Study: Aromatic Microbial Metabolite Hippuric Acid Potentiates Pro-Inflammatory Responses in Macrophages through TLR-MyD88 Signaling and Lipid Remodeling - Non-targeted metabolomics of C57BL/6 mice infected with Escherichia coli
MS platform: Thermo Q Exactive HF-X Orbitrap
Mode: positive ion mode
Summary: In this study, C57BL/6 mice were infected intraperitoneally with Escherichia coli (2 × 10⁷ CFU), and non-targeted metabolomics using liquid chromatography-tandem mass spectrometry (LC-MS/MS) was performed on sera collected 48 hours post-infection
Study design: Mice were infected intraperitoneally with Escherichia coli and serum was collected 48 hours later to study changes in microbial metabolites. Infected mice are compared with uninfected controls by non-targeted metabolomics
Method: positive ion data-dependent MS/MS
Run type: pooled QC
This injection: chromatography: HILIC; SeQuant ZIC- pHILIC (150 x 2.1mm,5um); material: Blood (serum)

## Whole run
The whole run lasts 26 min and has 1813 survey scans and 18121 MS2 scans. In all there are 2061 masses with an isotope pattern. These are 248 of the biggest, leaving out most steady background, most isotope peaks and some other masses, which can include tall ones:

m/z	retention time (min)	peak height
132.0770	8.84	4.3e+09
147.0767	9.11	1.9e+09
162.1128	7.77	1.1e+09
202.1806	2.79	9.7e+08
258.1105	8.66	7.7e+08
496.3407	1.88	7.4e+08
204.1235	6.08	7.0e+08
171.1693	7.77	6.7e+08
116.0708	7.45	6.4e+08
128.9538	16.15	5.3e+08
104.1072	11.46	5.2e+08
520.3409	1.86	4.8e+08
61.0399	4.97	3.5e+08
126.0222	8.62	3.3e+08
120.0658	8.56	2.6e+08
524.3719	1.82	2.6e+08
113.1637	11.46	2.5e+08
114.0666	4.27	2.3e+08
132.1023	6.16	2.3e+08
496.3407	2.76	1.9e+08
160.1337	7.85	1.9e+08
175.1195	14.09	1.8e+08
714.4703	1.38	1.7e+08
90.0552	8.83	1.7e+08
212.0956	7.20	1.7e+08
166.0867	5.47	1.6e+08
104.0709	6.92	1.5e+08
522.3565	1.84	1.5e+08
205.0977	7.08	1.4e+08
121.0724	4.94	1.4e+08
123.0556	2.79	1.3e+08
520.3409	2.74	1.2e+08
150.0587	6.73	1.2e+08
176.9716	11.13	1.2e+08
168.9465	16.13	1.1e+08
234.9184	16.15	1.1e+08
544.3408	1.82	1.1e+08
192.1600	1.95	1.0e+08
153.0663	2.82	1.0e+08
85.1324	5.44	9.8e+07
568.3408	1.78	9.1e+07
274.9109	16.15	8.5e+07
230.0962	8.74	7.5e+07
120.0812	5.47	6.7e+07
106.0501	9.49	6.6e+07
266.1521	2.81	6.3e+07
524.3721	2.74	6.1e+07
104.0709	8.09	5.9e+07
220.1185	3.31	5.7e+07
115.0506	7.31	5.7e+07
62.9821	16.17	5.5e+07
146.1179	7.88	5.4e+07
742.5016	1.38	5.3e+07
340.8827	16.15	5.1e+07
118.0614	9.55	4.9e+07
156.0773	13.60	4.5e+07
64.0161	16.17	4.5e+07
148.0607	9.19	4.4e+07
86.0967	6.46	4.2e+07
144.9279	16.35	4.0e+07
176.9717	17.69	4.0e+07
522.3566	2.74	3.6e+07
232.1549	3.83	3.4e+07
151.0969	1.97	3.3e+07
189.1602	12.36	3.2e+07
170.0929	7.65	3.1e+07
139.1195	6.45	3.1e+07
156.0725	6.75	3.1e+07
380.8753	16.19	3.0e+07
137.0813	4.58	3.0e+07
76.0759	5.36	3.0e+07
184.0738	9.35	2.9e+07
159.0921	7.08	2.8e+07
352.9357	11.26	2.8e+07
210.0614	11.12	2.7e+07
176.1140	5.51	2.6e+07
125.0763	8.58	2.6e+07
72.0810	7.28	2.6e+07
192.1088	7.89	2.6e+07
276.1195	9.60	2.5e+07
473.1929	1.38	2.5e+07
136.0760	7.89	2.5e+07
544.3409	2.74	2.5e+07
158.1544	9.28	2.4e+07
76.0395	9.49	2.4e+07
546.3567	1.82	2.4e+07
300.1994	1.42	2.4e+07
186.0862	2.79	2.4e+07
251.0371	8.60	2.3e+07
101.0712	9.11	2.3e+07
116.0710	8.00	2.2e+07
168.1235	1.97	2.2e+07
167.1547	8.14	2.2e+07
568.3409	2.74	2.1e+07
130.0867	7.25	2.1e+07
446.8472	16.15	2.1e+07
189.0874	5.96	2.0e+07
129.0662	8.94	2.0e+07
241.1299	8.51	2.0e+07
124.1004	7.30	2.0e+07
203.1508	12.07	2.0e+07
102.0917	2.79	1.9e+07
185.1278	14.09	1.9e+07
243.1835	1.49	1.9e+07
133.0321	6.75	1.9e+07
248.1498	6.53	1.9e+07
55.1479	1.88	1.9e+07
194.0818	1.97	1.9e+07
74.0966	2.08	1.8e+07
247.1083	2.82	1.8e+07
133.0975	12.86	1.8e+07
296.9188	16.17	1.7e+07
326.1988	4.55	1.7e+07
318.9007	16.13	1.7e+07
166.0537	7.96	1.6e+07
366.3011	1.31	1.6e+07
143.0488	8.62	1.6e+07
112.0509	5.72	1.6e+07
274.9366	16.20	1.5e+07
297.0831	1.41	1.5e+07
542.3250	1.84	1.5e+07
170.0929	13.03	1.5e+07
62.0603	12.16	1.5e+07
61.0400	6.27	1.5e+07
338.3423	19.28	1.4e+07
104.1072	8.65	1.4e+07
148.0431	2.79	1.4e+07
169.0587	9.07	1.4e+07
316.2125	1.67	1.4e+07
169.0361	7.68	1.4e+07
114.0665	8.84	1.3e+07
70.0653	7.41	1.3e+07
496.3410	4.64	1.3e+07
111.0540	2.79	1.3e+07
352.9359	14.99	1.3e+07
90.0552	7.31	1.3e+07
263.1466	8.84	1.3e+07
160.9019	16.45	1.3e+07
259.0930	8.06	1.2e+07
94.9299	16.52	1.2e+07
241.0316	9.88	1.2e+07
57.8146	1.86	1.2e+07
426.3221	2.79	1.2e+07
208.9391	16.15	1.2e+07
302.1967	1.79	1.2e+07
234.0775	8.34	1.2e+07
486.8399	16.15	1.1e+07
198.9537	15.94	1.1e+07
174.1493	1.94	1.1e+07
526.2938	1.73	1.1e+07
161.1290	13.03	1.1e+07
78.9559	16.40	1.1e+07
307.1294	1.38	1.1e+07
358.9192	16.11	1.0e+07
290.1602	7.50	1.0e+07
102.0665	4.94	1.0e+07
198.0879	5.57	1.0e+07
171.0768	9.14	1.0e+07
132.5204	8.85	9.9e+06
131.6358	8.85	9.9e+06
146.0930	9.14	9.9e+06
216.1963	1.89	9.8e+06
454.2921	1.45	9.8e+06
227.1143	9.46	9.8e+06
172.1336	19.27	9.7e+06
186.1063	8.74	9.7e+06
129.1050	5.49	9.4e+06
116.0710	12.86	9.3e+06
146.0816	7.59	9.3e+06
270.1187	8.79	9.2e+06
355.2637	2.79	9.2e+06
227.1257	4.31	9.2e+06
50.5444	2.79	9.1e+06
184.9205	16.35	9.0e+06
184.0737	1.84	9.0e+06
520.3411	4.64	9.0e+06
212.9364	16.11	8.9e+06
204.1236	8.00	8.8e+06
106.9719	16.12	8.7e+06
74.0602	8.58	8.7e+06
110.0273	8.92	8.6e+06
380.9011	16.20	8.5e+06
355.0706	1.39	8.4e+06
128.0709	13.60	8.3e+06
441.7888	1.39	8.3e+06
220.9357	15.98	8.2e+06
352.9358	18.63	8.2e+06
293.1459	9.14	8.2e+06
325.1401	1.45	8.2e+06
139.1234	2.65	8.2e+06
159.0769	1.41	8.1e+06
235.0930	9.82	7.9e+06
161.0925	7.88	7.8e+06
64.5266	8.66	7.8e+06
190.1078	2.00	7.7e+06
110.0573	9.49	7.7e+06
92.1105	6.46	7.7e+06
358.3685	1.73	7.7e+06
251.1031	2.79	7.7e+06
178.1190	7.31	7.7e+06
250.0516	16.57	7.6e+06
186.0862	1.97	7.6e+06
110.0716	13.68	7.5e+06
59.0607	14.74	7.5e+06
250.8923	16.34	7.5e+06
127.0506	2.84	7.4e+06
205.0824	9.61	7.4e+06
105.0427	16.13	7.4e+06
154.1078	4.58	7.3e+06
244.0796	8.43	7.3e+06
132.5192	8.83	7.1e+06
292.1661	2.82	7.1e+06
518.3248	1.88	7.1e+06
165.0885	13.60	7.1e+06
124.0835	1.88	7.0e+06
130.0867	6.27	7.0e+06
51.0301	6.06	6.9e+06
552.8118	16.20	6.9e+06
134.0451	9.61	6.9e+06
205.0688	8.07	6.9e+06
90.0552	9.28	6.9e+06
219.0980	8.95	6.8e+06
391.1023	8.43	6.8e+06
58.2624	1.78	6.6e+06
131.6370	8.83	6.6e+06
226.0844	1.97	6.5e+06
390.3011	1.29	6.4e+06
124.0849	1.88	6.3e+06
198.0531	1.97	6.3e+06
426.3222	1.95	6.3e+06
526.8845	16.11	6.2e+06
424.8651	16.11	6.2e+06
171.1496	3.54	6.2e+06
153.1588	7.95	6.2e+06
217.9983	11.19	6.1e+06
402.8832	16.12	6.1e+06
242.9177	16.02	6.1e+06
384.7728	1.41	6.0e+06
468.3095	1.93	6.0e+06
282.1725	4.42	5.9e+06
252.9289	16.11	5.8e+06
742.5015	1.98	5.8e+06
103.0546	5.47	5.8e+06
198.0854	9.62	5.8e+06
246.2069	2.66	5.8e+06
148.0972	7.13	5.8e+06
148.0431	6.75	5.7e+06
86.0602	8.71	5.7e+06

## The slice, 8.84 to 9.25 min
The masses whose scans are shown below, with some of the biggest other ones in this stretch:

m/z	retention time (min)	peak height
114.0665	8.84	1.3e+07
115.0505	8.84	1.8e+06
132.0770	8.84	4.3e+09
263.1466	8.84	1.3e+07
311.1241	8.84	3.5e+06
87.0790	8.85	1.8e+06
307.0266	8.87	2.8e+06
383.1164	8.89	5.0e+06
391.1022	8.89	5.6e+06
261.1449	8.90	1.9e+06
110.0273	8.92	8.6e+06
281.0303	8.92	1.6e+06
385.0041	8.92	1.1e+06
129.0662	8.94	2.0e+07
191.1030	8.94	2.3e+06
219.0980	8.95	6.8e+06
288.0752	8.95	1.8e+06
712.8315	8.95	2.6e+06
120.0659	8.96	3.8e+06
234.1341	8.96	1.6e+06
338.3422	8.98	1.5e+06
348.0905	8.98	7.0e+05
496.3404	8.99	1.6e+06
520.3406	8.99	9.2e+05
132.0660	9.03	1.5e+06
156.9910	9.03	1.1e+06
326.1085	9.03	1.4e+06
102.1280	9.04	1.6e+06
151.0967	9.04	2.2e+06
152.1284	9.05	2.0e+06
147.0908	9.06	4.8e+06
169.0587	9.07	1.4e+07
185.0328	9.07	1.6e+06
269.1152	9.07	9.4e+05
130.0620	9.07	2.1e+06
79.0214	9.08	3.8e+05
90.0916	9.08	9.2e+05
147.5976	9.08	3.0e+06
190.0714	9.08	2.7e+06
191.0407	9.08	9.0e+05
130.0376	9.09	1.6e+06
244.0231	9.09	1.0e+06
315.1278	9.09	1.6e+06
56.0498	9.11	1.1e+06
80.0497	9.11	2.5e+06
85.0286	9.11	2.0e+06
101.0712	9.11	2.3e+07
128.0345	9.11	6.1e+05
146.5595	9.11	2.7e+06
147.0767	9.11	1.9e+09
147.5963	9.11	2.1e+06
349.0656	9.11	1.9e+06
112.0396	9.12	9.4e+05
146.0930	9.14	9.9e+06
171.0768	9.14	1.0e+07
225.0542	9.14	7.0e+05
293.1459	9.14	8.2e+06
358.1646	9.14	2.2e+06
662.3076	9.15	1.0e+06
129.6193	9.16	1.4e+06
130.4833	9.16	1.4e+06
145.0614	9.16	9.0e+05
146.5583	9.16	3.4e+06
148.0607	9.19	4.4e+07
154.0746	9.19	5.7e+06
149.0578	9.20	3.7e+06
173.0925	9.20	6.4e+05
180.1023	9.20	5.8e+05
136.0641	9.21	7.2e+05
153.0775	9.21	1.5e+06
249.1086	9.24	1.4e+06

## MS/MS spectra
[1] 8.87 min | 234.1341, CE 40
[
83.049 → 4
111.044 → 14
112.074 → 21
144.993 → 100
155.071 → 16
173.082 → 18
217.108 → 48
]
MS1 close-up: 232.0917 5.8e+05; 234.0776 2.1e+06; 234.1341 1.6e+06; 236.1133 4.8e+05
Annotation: The ion is C10H20NO5+. The spectrum may be mixed.

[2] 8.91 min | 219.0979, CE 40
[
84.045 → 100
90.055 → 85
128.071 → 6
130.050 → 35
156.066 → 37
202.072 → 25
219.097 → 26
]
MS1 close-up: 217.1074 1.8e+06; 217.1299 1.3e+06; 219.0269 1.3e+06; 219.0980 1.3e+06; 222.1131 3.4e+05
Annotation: Level 2: Gamma-Glutamylalanine | C8H14N2O5 | [M+H]+ | CC(NC(=O)CCC(N)C(=O)O)C(=O)O Regioisomers cannot be ruled out by MS2.
Peaks: 84.045 C4H6NO+ (C4H9NO4 lost) | 90.055 C3H8NO2+ (C5H7NO3 lost) | 128.071 C6H10NO2+ (C2H5NO3 lost) | 130.050 C5H8NO3+ (C3H7NO2 lost) | 156.066 C7H10NO3+ (CH5NO2 lost) | 202.072 C8H12NO5+ (NH3 lost) | 219.097 C8H15N2O5+ precursor

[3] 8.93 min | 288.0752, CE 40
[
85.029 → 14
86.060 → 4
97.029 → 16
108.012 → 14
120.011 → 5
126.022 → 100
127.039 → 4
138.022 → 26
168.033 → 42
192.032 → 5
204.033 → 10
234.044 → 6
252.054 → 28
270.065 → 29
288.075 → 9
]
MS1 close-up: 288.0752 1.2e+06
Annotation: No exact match. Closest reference: a known compound, O=S(=O)(O)CCNCC(O)C(O)C(O)CO ([M+H]+ 260.0798), shifted by +27.9949 (+CO). 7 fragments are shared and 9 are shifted. So [M+H]+ of C8H17NO8S. The link is tentative.
Peaks: 97.029 C5H5O2+ | 108.012 C2H6NO2S+ (C6H12O6 lost) | 120.011 C3H6NO2S+ (C5H12O6 lost) | 126.022 C2H8NO3S+ (C6H10O5 lost) | 127.039 C6H7O3+ | 138.022 C3H8NO3S+ (C5H10O5 lost) | 168.033 C4H10NO4S+ (C4H8O4 lost) | 192.032 C6H10NO4S+ | 204.033 C7H10NO4S+ | 234.044 C8H12NO5S+ (3 H2O lost) | 252.054 C8H14NO6S+ (2 H2O lost) | 270.065 C8H16NO7S+ (H2O lost) | 288.075 C8H18NO8S+ precursor

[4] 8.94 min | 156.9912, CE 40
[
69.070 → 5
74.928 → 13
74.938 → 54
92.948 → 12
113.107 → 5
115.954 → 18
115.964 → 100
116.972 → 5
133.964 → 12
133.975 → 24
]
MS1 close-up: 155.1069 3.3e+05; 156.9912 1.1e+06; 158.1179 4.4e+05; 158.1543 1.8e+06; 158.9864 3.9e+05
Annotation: Likely inorganic or metal-containing ion. Confidence 0.80.

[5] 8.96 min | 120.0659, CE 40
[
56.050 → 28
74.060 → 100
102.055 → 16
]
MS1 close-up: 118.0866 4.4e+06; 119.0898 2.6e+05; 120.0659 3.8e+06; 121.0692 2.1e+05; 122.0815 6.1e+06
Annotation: Likely formula C4H9NO3 ([M+H]+, ion C4H10NO3+). Confidence 1.00.
Peaks: 56.050 C3H6N+ (CH2O2 + H2O lost) | 74.060 C3H8NO+ (CH2O2 lost) | 102.055 C4H8NO2+ (H2O lost)
Chance of each structure for C4H9NO3 [M+H]+: threonine, CC(O)C(N)C(=O)O 0.16 | not listed 0.84

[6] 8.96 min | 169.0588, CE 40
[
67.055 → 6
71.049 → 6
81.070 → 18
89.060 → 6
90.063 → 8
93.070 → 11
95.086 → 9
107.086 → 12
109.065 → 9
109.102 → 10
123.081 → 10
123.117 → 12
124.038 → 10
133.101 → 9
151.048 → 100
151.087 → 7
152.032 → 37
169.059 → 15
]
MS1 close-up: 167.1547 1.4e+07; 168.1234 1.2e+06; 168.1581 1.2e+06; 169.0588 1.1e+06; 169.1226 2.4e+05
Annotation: The ion is C5H10N2NaO3+. Another ion of the same compound would help confirm this. Confidence 0.96.
Peaks: 67.055 C5H7+ (H3N2NaO3 lost) | 71.049 C4H7O+ (CH3N2NaO2 lost) | 89.060 C4H9O2+ (CHN2NaO lost) | 124.038 C4H7NNaO2+ (CH3NO lost) | 151.048 C5H8N2NaO2+ (H2O lost) | 152.032 C5H7NNaO3+ (NH3 lost) | 169.059 C5H10N2NaO3+ precursor

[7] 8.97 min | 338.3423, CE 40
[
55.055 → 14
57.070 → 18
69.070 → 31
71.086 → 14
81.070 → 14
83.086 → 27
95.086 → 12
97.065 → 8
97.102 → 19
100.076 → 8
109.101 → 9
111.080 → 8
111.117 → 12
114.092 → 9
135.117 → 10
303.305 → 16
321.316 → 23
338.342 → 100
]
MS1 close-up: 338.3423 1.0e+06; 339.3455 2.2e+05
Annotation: [M+H]+ of FA 22:1 amide, C22H43NO; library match, given at the level the spectrum supports. The chain is known only by its carbons and double bonds.
Peaks: 55.055 C4H7+ | 57.070 C4H9+ | 69.070 C5H9+ | 71.086 C5H11+ | 81.070 C6H9+ | 83.086 C6H11+ | 95.086 C7H11+ | 97.065 C6H9O+ | 97.102 C7H13+ | 100.076 C5H10NO+ | 109.101 C8H13+ | 111.080 C7H11O+ | 111.117 C8H15+ | 114.092 C6H12NO+ | 135.117 C10H15+ | 303.305 C22H39+ (H2O + NH3 lost) | 321.316 C22H41O+ (NH3 lost) | 338.342 C22H44NO+ precursor

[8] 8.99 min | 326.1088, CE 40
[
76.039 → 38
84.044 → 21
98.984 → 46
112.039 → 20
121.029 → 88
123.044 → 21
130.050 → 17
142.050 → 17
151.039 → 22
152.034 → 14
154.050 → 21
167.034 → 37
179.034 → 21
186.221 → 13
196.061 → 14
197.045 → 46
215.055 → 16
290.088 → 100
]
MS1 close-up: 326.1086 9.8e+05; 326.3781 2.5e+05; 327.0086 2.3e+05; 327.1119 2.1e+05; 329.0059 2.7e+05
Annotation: [M+H]+ of C11H19NO10; best candidate, uncertain: N-Glycolylneuraminic acid, O=C(CO)NC1C(O)CC(O)(C(=O)O)OC1C(O)C(O)CO. Confidence 0.64.
Peaks: 76.039 C2H6NO2+ | 84.044 C4H6NO+ | 112.039 C5H6NO2+ | 121.029 C7H5O2+ | 123.044 C7H7O2+ | 130.050 C5H8NO3+ (C6H12O7 lost) | 142.050 C6H8NO3+ (C5H12O7 lost) | 151.039 C8H7O3+ | 152.034 C7H6NO3+ | 154.050 C7H8NO3+ | 167.034 C8H7O4+ | 179.034 C9H7O4+ | 196.061 C9H10NO4+ | 197.045 C9H9O5+ | 215.055 C9H11O6+ | 290.088 C11H16NO8+ (2 H2O lost)
Chance of each structure for C11H19NO10 [M+H]+: N-Glycolylneuraminic acid, O=C(CO)NC1C(O)CC(O)(C(=O)O)OC1C(O)C(O)CO 0.64 | O=C(CO)NC1C(O)CC(O)(C(=O)O)OC(C(O)CO)C1O 0.06 | NC1C(O)CC(OC(=O)CO)(C(=O)O)OC1C(O)C(O)CO 0.05 | O=C(CO)NC1(O)C(O)CC(C(=O)O)OC1C(O)C(O)CO 0.05 | O=C(CO)NC(C(O)CC(=O)C(=O)O)C(O)C(O)C(O)CO 0.04 | not listed 0.16

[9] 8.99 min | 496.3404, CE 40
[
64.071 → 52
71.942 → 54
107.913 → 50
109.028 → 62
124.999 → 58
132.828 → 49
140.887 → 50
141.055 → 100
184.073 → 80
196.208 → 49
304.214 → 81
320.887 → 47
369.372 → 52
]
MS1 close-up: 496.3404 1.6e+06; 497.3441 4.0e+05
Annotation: Ion formula probably C24H51NO7P+. Much of the strong signal is not assigned to this ion.

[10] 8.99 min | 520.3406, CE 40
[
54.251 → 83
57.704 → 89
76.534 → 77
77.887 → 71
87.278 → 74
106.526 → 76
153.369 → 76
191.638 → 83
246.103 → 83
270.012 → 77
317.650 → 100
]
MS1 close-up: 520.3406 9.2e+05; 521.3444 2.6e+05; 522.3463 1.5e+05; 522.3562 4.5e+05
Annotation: Ion formula probably C26H51NO7P+. Much of the strong signal is not assigned to this ion.

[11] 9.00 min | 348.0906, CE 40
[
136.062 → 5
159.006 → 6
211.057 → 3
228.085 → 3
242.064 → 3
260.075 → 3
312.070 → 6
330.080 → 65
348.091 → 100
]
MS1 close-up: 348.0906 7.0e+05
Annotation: Likely formula C11H19NO10 ([M+Na]+, ion C11H19NNaO10+). Confidence 0.97.
Peaks: 228.085 C8H15NNaO5+ (C3H4O5 lost) | 242.064 C8H13NNaO6+ (C3H6O4 lost) | 260.075 C8H15NNaO7+ (C3H4O3 lost) | 330.080 C11H17NNaO9+ (H2O lost) | 348.091 C11H19NNaO10+ precursor
Chance of each structure for C11H19NO10 [M+Na]+: N-Glycolylneuraminic acid, O=C(CO)NC1C(O)CC(O)(C(=O)O)OC1C(O)C(O)CO 0.26 | CC(=O)[NH+]([O-])C1C(O)CC(O)(C(=O)O)OC1C(O)C(O)CO 0.07 | CC(=O)OCC(NCC(O)C(O)C(O)C(O)C(=O)O)C(=O)O 0.03 | not listed 0.64

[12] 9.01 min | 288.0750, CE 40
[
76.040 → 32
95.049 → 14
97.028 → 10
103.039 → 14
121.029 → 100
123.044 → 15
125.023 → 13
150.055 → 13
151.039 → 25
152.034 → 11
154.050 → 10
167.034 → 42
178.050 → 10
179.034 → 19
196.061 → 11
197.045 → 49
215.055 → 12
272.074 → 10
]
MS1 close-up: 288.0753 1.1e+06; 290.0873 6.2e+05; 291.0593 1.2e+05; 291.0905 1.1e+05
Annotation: Likely formula C8H17NO8S ([M+H]+, ion C8H18NO8S+). A better scan would help confirm this. Confidence 0.91.
Peaks: 76.040 C2H6NO2+ | 95.049 C6H7O+ | 97.028 C5H5O2+ | 103.039 C4H7O3+ (C4H11NO5S lost) | 121.029 C7H5O2+ | 123.044 C7H7O2+ | 125.023 C6H5O3+ | 150.055 C8H8NO2+ | 151.039 C8H7O3+ | 152.034 C7H6NO3+ | 154.050 C7H8NO3+
Chance of each structure for C8H17NO8S [M+H]+: O=C(CNCCS(=O)(=O)O)C(O)C(O)C(O)CO 0.21 | O=CC(NCCS(=O)(=O)O)C(O)C(O)C(O)CO (in silico) 0.11 | not listed 0.68

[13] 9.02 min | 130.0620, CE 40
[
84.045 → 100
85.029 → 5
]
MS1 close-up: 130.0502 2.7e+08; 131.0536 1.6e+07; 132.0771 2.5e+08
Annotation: The ion is C4H8N3O2+. The spectrum may be mixed.

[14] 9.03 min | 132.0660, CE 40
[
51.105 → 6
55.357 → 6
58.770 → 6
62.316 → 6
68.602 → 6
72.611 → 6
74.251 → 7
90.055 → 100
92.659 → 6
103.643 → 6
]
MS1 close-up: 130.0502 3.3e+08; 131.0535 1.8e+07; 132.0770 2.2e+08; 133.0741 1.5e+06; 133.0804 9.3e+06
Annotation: Likely formula C5H9NO3 ([M+H]+, ion C5H10NO3+). A better scan would help confirm this. Confidence 0.92. The spectrum may be mixed.
Peaks: 90.055 C3H8NO2+ (C2H2O lost)
Chance of each structure for C5H9NO3 [M+H]+: N-acetylalanine, CC(=O)NC(C)C(=O)O 0.25 | not listed 0.75

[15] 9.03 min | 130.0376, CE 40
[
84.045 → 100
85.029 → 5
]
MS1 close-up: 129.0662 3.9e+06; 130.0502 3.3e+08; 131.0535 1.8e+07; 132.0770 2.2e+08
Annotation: Low-mass fragments fit 85.029 C4H5O2+, 84.045 C4H6NO+. Formula: undetermined. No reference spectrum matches. The spectrum may be mixed.

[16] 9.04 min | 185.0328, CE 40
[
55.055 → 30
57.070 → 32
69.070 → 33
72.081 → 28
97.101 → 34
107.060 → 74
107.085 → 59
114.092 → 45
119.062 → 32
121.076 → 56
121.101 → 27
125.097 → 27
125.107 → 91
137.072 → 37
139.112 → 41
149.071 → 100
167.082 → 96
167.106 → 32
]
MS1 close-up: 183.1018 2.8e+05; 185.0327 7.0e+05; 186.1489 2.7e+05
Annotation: Elutes with scan 6, and together they fit one molecule, C5H10N2O3, as [M+Na]+ there and [M+K]+ here. So this ion is probably C5H10KN2O3+.

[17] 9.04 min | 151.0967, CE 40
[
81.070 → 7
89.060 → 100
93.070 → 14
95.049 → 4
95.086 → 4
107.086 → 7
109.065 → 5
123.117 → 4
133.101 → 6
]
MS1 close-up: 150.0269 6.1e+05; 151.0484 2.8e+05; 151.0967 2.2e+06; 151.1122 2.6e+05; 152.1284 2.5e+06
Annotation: Likely formula C6H14O4 ([M+H]+, ion C6H15O4+). Confidence 0.99.
Peaks: 89.060 C4H9O2+ (C2H6O2 lost)
Chance of each structure for C6H14O4 [M+H]+: Triethylene glycol, OCCOCCOCCO 0.51 | not listed 0.49

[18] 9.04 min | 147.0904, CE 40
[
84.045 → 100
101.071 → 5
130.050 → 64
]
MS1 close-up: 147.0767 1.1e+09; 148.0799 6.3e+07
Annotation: Formula: undetermined. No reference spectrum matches. The spectrum may be mixed.

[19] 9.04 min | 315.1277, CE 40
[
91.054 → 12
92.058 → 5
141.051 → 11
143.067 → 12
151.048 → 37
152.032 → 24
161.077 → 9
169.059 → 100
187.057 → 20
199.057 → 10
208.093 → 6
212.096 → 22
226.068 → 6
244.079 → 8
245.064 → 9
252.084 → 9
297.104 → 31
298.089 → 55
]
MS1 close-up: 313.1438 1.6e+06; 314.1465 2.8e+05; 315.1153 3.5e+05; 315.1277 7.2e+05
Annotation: Elutes with scan 6, and the two masses fit one molecule, C5H10N2O3, as [M+Na]+ there and [2M+Na]+ here. [2M+Na]+ of C5H10N2O3; best candidate, uncertain: Glutamine, NC(=O)CCC(N)C(=O)O. Another ion of the same compound would help confirm this. Confidence 0.55.
Peaks: 91.054 C7H7+ | 141.051 C2H9N2O5+ (C8H11N2NaO lost) | 151.048 C5H8N2NaO2+ (C5H12N2O4 lost) | 152.032 C5H7NNaO3+ (C5H13N3O3 lost) | 169.059 C5H10N2NaO3+ (C5H10N2O3 lost) | 208.093 C6H14N3O5+ (C4H6NNaO lost) | 244.079 C8H15NNaO6+ (C2H5N3 lost)

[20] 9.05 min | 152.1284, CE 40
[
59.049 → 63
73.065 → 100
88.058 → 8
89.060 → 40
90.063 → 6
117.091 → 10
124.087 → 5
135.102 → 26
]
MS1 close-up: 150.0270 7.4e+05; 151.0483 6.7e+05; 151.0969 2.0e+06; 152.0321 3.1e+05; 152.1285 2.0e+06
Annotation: [M+NH4]+ of C6H14O3; a weak lead is 2-(2-Ethoxyethoxy)ethanol, CCOCCOCCO or something close to it. Confidence 0.52.
Peaks: 59.049 C3H7O+ | 73.065 C4H9O+ | 89.060 C4H9O2+ | 117.091 C6H13O2+ (H2O + NH3 lost) | 135.102 C6H15O3+ (NH3 lost)
Chance of each structure for C6H14O3 [M+NH4]+: 2-(2-Ethoxyethoxy)ethanol, CCOCCOCCO 0.47 | not listed 0.53

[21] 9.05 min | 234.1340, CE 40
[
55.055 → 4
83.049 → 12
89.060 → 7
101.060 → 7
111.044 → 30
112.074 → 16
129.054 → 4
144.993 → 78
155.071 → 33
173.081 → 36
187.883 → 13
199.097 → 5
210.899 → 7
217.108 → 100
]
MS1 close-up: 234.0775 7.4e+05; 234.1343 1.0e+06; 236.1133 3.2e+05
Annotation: [M+NH4]+ of C10H16O5; probably Lactone G (AA-DEG), O=C1CCCCC(=O)OCCOCCO1 or a near isomer. Confidence 0.76.
Peaks: 55.055 C4H7+ (C6H13NO5 lost) | 83.049 C5H7O+ (C5H13NO4 lost) | 89.060 C4H9O2+ (C6H11NO3 lost) | 101.060 C5H9O2+ (C5H11NO3 lost) | 111.044 C6H7O2+ | 129.054 C6H9O3+ (C4H11NO2 lost) | 155.071 C8H11O3+ | 173.081 C8H13O4+ (C2H7NO lost) | 199.097 C10H15O4+ (H2O + NH3 lost) | 217.108 C10H17O5+ (NH3 lost)
Chance of each structure for C10H16O5 [M+NH4]+: Lactone G (AA-DEG), O=C1CCCCC(=O)OCCOCCO1 0.39 | 9,10-dimethyl-1,4,7-trioxacycloundecane-8,11-dione, CC1C(=O)OCCOCCOC(=O)C1C 0.03 | not listed 0.58

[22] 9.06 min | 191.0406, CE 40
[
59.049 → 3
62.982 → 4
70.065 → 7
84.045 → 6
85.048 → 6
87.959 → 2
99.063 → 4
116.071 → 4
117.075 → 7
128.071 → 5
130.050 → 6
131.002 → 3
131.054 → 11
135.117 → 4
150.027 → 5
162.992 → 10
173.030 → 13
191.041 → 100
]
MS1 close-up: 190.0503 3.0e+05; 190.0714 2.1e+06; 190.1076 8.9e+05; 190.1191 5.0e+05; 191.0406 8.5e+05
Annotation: Elutes with scan 19, and together they fit one molecule, C5H10N2O3, as [2M+Na]+ there and [M+2Na-H]+ here. Without that clue: Losses from the precursor: H2O to 173.030. Low-mass fragments fit 130.050 C5H8NO3+. Formula: undetermined. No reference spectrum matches.

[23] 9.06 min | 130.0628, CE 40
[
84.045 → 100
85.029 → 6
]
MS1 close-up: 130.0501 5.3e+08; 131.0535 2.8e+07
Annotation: Low-mass fragments fit 85.029 C4H5O2+, 84.045 C4H6NO+. Formula: undetermined. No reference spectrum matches. The spectrum may be mixed.

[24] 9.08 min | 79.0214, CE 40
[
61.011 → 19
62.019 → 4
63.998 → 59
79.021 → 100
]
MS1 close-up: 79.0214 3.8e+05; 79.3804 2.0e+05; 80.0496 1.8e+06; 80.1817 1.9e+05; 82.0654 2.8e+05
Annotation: [M+H]+ of C2H6OS; probably Dimethyl sulfoxide, C[S+](C)[O-] or a near isomer. Confidence 0.87.
Peaks: 61.011 C2H5S+ (H2O lost) | 79.021 C2H7OS+ precursor
Chance of each structure for C2H6OS [M+H]+: Dimethyl sulfoxide, C[S+](C)[O-] 0.45 | not listed 0.55

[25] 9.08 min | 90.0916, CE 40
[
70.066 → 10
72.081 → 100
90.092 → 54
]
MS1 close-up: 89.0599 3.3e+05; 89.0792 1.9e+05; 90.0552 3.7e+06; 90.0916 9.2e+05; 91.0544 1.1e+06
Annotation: The ion is C4H12NO+. Confidence 1.00. Likely class: Organonitrogen compounds. Possibly formed in the source.
Peaks: 72.081 C4H10N+ (H2O lost) | 90.092 C4H12NO+ precursor

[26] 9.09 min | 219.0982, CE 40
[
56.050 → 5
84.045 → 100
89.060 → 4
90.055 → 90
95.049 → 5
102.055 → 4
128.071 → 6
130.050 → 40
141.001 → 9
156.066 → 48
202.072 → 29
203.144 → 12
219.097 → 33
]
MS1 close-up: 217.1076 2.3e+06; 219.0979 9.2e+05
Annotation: C8H14N2O5, [M+H]+: Gamma-Glutamylalanine or an isomer (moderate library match). CC(NC(=O)CCC(N)C(=O)O)C(=O)O.
Peaks: 56.050 C3H6N+ (C5H9NO5 lost) | 84.045 C4H6NO+ (C4H9NO4 lost) | 90.055 C3H8NO2+ (C5H7NO3 lost) | 102.055 C4H8NO2+ (C4H7NO3 lost) | 128.071 C6H10NO2+ (C2H5NO3 lost) | 130.050 C5H8NO3+ (C3H7NO2 lost) | 156.066 C7H10NO3+ (CH5NO2 lost) | 202.072 C8H12NO5+ (NH3 lost) | 219.097 C8H15N2O5+ precursor

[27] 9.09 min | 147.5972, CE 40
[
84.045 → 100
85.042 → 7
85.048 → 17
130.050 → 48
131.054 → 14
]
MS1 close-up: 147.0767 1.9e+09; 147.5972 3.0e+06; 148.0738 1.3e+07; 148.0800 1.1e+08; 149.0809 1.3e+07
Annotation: Formula: undetermined. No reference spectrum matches. The spectrum may be mixed.

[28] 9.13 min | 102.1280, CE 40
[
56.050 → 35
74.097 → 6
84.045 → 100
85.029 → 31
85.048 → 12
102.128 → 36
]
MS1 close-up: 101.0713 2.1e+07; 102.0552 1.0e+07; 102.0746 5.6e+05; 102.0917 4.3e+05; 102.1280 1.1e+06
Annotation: The ion is C6H16N+. Much of the strong signal is not assigned to this ion. The spectrum may be mixed.

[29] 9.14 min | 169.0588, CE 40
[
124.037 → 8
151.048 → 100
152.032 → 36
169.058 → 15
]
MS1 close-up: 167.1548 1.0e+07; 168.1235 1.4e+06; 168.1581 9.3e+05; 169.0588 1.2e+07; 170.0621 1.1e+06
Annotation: Elutes with scan 19, and the two masses fit one molecule, C5H10N2O3, as [2M+Na]+ there and [M+Na]+ here. Glutamine, NC(=O)CCC(N)C(=O)O; C5H10N2O3, [M+Na]+. No standard was run. Confidence 0.94.
Peaks: 124.037 C4H7NNaO2+ (CH3NO lost) | 151.048 C5H8N2NaO2+ (H2O lost) | 152.032 C5H7NNaO3+ (NH3 lost) | 169.058 C5H10N2NaO3+ precursor
Chance of each structure for C5H10N2O3 [M+Na]+: Glutamine, NC(=O)CCC(N)C(=O)O 0.94 | not listed 0.06

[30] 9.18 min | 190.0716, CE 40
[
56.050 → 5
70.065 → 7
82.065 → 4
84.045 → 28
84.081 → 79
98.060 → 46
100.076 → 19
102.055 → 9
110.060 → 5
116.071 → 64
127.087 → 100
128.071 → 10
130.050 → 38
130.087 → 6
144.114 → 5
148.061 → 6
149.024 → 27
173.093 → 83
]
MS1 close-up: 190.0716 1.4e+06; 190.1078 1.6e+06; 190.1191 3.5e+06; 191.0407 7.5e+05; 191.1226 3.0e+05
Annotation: Likely formula C7H11NO5 ([M+H]+, ion C7H12NO5+). Confidence 0.98. The spectrum may be mixed.
Peaks: 56.050 C3H6N+ (C4H6O5 lost) | 70.065 C4H8N+ (C3H4O5 lost) | 82.065 C5H8N+ (C2H4O5 lost) | 84.045 C4H6NO+ (C3H6O4 lost) | 84.081 C5H10N+ (C2H2O5 lost) | 98.060 C5H8NO+ (C2H4O4 lost) | 100.076 C5H10NO+ (C2H2O4 lost) | 102.055 C4H8NO2+ (C3H4O3 lost) | 110.060 C6H8NO+ (CH4O4 lost) | 116.071 C5H10NO2+ (C2H2O3 lost) | 128.071 C6H10NO2+ (CH2O3 lost) | 130.050 C5H8NO3+ (C2H4O2 lost) | 148.061 C5H10NO4+ (C2H2O lost)

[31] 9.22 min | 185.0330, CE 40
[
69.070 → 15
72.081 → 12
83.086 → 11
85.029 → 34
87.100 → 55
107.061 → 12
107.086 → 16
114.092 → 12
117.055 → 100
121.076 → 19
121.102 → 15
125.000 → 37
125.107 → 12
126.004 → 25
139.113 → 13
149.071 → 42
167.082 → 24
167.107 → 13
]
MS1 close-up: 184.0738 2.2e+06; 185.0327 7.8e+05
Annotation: Elutes with scan 29, and the two masses fit one molecule, C5H10N2O3, as [M+Na]+ there and [M+K]+ here. The ion is then C5H10KN2O3+.

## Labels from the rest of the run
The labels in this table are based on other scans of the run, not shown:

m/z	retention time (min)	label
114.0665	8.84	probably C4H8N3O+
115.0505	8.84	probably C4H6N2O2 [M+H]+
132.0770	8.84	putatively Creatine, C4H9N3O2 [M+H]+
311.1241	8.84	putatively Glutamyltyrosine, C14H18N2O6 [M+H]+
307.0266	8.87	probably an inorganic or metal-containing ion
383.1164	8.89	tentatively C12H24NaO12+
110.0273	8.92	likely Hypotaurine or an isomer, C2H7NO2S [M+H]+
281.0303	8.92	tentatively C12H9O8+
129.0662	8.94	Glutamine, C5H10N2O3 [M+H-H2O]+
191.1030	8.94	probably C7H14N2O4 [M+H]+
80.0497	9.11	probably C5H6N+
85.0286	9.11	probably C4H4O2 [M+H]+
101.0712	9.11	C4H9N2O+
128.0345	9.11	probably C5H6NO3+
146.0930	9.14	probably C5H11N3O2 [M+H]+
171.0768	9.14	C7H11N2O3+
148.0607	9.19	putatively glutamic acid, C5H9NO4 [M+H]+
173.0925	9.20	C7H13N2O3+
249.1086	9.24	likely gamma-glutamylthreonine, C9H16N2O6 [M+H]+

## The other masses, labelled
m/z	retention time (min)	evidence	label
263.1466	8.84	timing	probably [2M+H]+ of the molecule that gives 132.0770 (putatively Creatine)
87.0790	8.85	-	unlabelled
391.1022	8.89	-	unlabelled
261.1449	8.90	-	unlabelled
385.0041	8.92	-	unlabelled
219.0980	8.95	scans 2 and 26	putatively Gamma-Glutamylalanine, C8H14N2O5 [M+H]+
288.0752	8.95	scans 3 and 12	probably C8H17NO8S [M+H]+
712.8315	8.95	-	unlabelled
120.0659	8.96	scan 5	probably C4H9NO3 [M+H]+
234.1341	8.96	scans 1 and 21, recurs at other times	likely Lactone G (AA-DEG) or an isomer, C10H16O5 [M+NH4]+, usually a lab contaminant (perhaps background, or a peak's tail)
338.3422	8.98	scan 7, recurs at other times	putatively FA 22:1 amide, C22H43NO [M+H]+, usually a lab contaminant (perhaps background, or a peak's tail)
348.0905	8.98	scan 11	probably C11H19NO10 [M+Na]+
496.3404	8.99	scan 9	tentatively C24H51NO7P+ (the spectrum may be mixed)
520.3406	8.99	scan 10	tentatively C26H51NO7P+ (the spectrum may be mixed)
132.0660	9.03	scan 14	probably C5H9NO3 [M+H]+ (the spectrum may be mixed)
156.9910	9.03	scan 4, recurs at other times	probably an inorganic or metal-containing ion (perhaps background, or a peak's tail)
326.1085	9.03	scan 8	tentatively N-Glycolylneuraminic acid, C11H19NO10 [M+H]+
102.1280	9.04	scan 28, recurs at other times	probably C6H16N+ (the spectrum may be mixed) (perhaps background, or a peak's tail)
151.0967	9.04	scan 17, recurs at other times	probably C6H14O4 [M+H]+ (perhaps background, or a peak's tail)
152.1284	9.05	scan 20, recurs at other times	tentatively 2-(2-Ethoxyethoxy)ethanol or an isomer, C6H14O3 [M+NH4]+, usually a lab contaminant (perhaps background, or a peak's tail)
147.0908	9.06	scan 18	unlabelled
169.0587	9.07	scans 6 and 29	Glutamine, C5H10N2O3 [M+Na]+
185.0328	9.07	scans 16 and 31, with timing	probably [M+K]+ of the molecule that gives 169.0587 (Glutamine)
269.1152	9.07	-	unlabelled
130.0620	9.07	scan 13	probably C4H8N3O2+ (the spectrum may be mixed)
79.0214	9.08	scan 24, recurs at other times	likely Dimethyl sulfoxide or an isomer, C2H6OS [M+H]+, usually a lab contaminant (perhaps background, or a peak's tail)
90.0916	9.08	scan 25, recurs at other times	C4H12NO+ (perhaps background, or a peak's tail)
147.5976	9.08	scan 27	unlabelled
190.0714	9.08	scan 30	probably C7H11NO5 [M+H]+ (the spectrum may be mixed)
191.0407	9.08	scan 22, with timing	probably [M+2Na-H]+ of the molecule that gives 169.0587 (Glutamine)
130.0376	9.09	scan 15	unlabelled
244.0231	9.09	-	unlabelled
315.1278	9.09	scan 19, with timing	probably [2M+Na]+ of the molecule that gives 169.0587 (Glutamine)
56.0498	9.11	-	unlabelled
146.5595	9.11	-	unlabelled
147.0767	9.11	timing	probably [M+H]+ of the molecule that gives 169.0587 (Glutamine)
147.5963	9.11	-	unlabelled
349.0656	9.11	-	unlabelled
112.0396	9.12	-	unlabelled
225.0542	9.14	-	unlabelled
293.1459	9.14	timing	probably [2M+H]+ of the molecule that gives 169.0587 (Glutamine)
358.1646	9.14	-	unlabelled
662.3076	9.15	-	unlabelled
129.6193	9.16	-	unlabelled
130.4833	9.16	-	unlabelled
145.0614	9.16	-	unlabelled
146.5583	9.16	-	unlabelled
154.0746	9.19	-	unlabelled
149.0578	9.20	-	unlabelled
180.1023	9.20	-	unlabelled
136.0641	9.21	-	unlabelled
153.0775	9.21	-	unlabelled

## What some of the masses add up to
- At 8.84 min, 2 masses probably come from one molecule, putatively Creatine (C4H9N3O2): 132.0770 [M+H]+ and 263.1466 [2M+H]+.
- At 9.07 min, 6 masses probably come from one molecule, Glutamine (C5H10N2O3): 169.0587 [M+Na]+, 147.0767 [M+H]+, 185.0328 [M+K]+, 191.0407 [M+2Na-H]+, 293.1459 [2M+H]+ and 315.1278 [2M+Na]+.